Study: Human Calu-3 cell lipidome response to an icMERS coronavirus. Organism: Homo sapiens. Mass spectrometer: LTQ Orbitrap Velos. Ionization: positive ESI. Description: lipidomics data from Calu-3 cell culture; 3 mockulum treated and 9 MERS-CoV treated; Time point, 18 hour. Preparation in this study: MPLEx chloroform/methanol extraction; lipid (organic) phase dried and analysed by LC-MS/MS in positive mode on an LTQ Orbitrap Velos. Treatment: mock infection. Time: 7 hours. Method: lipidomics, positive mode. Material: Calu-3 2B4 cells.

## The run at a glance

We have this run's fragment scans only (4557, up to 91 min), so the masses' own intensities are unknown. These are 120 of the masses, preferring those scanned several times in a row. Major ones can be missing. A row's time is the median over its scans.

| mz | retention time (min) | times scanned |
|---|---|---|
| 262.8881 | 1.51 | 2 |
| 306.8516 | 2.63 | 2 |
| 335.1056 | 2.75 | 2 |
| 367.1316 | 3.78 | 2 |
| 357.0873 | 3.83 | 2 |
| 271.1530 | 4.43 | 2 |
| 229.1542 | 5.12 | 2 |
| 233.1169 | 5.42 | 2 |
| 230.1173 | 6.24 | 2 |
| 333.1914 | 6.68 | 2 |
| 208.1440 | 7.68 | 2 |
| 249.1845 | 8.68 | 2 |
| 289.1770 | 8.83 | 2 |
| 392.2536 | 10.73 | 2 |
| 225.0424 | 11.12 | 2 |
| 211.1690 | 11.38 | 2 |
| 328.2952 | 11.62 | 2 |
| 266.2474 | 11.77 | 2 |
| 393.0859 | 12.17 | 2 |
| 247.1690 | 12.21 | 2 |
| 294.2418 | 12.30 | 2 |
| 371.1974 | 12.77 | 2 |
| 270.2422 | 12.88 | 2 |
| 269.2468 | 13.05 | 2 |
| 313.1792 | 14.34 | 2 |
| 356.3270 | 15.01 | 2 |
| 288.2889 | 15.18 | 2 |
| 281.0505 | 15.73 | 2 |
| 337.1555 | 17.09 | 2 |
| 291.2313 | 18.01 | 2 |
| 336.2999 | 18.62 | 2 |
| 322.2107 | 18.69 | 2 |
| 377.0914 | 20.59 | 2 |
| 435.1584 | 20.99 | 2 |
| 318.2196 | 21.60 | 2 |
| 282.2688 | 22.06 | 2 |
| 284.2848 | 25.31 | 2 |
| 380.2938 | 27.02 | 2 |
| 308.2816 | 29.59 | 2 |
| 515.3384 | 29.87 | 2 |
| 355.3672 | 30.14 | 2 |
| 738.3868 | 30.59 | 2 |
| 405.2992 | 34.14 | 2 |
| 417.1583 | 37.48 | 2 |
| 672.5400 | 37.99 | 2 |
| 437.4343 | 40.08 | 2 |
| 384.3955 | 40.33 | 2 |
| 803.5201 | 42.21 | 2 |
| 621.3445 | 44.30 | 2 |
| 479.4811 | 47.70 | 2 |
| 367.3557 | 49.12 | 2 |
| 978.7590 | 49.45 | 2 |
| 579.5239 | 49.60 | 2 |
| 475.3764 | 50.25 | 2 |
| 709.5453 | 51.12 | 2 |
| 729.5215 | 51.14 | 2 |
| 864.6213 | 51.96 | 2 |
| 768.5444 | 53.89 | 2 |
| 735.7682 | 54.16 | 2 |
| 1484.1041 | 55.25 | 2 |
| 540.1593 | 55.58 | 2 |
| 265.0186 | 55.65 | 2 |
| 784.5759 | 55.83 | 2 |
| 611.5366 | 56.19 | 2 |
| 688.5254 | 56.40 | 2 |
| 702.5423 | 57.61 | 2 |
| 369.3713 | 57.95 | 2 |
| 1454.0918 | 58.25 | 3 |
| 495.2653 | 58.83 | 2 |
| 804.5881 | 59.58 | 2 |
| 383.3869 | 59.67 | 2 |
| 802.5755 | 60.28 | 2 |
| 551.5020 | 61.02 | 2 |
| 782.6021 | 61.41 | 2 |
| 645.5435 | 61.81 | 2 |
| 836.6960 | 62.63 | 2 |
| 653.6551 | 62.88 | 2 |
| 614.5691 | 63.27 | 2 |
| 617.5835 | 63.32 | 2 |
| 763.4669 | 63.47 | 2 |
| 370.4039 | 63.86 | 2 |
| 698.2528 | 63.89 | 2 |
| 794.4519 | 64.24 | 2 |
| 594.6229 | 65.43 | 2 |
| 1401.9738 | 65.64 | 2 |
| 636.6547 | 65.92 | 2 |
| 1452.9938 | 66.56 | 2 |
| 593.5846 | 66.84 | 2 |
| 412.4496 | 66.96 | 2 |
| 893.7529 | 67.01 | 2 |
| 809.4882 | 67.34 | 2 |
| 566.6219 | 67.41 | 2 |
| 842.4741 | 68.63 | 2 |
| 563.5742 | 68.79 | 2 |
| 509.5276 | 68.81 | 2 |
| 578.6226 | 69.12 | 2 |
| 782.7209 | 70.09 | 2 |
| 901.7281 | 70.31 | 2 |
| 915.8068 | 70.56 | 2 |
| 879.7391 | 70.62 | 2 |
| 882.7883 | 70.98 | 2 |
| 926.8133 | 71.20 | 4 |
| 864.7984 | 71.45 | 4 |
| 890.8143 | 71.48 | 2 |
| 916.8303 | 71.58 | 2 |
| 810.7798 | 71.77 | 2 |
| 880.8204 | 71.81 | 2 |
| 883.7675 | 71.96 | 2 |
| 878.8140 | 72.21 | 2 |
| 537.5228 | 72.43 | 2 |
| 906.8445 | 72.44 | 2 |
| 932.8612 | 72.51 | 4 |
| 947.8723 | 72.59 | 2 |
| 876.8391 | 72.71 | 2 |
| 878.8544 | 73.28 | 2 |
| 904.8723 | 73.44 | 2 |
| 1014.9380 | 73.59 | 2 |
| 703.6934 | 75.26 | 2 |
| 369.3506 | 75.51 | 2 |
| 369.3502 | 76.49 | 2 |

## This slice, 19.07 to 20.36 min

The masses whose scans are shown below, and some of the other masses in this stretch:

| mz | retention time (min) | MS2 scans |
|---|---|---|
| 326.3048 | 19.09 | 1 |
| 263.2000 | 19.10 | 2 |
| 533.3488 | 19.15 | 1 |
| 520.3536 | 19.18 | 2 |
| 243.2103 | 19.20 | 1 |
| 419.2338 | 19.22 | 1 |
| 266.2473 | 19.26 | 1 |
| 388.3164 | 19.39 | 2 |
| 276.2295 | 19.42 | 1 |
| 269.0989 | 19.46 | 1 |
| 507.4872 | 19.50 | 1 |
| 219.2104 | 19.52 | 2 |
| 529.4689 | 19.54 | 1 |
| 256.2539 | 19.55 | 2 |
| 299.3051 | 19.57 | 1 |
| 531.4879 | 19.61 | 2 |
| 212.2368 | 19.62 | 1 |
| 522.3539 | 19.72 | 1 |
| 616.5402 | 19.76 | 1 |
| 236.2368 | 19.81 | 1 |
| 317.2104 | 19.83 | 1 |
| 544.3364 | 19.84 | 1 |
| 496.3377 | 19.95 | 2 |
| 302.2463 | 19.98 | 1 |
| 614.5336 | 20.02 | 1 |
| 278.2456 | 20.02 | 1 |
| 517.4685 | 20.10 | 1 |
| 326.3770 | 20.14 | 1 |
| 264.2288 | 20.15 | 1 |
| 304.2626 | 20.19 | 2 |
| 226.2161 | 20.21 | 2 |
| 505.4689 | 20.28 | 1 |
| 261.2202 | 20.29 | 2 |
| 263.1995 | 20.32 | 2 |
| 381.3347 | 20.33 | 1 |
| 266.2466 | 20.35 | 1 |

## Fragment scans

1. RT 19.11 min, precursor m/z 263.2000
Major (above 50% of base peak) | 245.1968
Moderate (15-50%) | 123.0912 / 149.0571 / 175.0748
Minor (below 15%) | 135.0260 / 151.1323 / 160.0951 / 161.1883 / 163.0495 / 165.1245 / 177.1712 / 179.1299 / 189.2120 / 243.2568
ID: Ion formula C17H27O2+; adduct and structure open. This scan alone may not settle the call. Some main peaks are unassigned, so the spectrum may be mixed.

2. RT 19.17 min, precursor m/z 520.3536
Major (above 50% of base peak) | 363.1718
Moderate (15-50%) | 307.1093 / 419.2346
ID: Tentatively bis(2,4-ditert-butylphenyl) ethyl phosphate, CCOP(=O)(Oc1ccc(C(C)(C)C)cc1C(C)(C)C)Oc1ccc(C(C)(C)C)cc1C(C)(C)C (C30H47O4P, [M+NH4]+). (p = 0.63).
Peak formulas, by exact mass:
307.1093: C16H20O4P+
363.1718: C20H28O4P+
419.2346: C24H36O4P+
Ranked candidates for C30H47O4P [M+NH4]+:
0.63 bis(2,4-ditert-butylphenyl) ethyl phosphate, CCOP(=O)(Oc1ccc(C(C)(C)C)cc1C(C)(C)C)Oc1ccc(C(C)(C)C)cc1C(C)(C)C
0.37 none of these

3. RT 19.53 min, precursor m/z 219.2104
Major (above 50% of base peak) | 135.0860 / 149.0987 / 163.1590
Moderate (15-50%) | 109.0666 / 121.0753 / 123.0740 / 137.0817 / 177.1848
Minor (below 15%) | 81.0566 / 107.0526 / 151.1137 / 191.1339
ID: Ion formula C16H27+; adduct and structure open. This scan alone may not settle the call. Some main peaks are unassigned, so the spectrum may be mixed.

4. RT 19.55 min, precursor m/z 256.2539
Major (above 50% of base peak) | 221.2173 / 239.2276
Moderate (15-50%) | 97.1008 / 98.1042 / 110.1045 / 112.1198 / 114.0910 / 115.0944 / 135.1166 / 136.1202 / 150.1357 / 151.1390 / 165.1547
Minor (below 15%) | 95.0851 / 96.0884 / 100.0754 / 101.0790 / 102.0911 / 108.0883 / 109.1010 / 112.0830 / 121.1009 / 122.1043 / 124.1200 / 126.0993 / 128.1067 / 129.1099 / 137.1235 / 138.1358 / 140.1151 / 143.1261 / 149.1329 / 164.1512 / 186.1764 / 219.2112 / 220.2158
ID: Mass differences fit NH3 to 239.2276, H2O + NH3 to 221.2173.

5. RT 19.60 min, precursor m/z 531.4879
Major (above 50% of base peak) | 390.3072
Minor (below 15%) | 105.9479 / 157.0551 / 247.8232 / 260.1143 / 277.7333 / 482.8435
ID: Best ion formula, uncertain: C34H63N2O2+. This scan alone may not settle the call. Some main peaks are unassigned, so the spectrum may be mixed.

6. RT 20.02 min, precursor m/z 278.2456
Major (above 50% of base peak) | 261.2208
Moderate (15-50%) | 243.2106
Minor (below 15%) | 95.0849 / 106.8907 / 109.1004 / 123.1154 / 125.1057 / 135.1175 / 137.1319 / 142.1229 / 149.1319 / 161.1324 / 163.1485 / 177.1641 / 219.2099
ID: Low-mass fragments fit 149.1319 C11H17+, 142.1229 C8H16NO+, 137.1319 C10H17+, 109.1004 C8H13+, 95.0849 C7H11+.

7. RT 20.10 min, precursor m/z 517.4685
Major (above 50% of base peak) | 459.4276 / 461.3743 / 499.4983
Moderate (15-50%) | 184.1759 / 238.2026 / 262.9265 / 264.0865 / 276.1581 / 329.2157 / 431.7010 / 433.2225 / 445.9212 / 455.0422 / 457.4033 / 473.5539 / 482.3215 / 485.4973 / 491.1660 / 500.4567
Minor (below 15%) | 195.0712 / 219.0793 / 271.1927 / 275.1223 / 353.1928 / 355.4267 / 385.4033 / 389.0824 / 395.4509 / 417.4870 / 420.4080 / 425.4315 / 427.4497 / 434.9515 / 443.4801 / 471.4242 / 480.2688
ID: Best ion formula, uncertain: C31H62N2NaO2+. This ion alone may not settle the call. Some main peaks are unassigned, so the spectrum may be mixed.

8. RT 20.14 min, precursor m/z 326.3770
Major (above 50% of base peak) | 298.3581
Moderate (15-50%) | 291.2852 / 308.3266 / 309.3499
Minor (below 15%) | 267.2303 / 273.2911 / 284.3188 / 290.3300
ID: Best ion formula, uncertain: C22H48N+.

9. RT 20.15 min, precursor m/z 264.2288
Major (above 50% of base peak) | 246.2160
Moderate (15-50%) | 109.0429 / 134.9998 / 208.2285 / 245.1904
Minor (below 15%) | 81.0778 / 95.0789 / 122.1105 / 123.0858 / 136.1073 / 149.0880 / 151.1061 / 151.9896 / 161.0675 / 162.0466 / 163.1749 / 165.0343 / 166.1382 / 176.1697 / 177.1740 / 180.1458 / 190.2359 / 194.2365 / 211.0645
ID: Best ion formula, uncertain: C15H31NNaO+. This ion alone may not settle the call. Some main peaks are unassigned, so the spectrum may be mixed.

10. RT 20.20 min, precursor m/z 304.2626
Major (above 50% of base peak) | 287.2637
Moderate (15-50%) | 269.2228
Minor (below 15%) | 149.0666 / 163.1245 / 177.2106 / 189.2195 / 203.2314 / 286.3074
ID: Best ion formula, uncertain: C20H34NO+. Some main peaks are unassigned, so the spectrum may be mixed.

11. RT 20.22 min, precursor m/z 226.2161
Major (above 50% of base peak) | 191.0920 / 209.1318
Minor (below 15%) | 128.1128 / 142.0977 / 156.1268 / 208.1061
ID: Ion formula C14H28NO+; adduct and structure open. This scan alone may not settle the call. Some main peaks are unassigned, so the spectrum may be mixed.

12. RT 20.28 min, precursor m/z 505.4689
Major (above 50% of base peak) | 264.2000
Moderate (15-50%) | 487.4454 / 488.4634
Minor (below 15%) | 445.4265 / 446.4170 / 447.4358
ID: Best ion formula, uncertain: C30H62N2NaO2+. This ion alone may not settle the call. Some main peaks are unassigned, so the spectrum may be mixed.

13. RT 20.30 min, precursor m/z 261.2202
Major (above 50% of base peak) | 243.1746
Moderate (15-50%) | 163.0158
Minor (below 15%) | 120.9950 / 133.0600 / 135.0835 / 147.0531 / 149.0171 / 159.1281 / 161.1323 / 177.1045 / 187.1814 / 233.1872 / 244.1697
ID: Best ion formula, uncertain: C18H29O+. This scan alone may not settle the call. Some main peaks are unassigned, so the spectrum may be mixed.

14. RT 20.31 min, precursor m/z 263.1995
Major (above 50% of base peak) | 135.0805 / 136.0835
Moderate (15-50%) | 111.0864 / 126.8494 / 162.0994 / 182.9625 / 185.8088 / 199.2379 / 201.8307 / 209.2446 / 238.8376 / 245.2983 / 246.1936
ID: Best ion formula, uncertain: C17H27O2+. Some main peaks are unassigned, so the spectrum may be mixed.

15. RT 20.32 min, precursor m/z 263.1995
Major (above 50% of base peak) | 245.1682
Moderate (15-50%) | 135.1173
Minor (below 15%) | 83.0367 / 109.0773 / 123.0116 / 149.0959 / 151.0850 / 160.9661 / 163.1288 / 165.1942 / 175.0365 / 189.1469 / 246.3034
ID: Ion formula C17H27O2+; adduct and structure open. This scan alone may not settle the call. Some main peaks are unassigned, so the spectrum may be mixed.

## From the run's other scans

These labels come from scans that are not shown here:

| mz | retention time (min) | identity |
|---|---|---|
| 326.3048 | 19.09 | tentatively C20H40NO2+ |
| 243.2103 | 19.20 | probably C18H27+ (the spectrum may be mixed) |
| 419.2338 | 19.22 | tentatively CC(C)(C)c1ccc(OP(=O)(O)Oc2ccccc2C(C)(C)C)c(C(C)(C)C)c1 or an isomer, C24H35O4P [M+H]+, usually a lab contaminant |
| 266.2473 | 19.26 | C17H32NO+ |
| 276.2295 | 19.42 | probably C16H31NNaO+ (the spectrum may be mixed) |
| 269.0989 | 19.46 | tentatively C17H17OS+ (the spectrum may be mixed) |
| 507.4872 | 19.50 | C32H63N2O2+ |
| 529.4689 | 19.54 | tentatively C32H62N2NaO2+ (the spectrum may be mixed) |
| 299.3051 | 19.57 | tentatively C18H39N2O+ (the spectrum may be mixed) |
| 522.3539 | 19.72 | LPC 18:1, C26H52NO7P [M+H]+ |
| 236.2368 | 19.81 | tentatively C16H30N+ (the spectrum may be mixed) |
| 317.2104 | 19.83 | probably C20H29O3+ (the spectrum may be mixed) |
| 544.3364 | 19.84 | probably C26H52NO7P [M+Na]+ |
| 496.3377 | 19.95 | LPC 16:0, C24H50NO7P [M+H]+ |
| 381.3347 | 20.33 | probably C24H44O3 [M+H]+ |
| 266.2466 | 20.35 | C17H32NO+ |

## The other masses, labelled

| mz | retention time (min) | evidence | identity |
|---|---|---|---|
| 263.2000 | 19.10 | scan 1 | probably C17H27O2+ (the spectrum may be mixed) |
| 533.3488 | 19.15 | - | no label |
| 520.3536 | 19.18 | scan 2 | tentatively bis(2,4-ditert-butylphenyl) ethyl phosphate, C30H47O4P [M+NH4]+, usually a lab contaminant |
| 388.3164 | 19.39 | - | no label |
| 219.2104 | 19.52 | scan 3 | probably C16H27+ (the spectrum may be mixed) |
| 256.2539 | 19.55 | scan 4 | no label |
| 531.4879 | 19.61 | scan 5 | tentatively C34H63N2O2+ (the spectrum may be mixed) |
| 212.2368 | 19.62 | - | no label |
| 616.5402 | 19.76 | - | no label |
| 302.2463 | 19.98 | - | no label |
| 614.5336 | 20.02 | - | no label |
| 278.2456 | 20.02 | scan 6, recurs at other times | no label (perhaps background, or a peak's tail) |
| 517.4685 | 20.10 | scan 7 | tentatively C31H62N2NaO2+ (the spectrum may be mixed) |
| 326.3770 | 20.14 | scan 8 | tentatively C22H48N+ |
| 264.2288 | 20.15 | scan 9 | tentatively C15H31NNaO+ (the spectrum may be mixed) |
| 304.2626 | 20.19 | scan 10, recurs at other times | tentatively C20H34NO+ (the spectrum may be mixed) (perhaps background, or a peak's tail) |
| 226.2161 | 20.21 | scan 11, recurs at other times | probably C14H28NO+ (the spectrum may be mixed) (perhaps background, or a peak's tail) |
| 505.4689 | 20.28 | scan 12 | tentatively C30H62N2NaO2+ (the spectrum may be mixed) |
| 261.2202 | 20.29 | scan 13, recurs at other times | tentatively C18H29O+ (the spectrum may be mixed) (perhaps background, or a peak's tail) |
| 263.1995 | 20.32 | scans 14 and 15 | tentatively C17H27O2+ (the spectrum may be mixed) |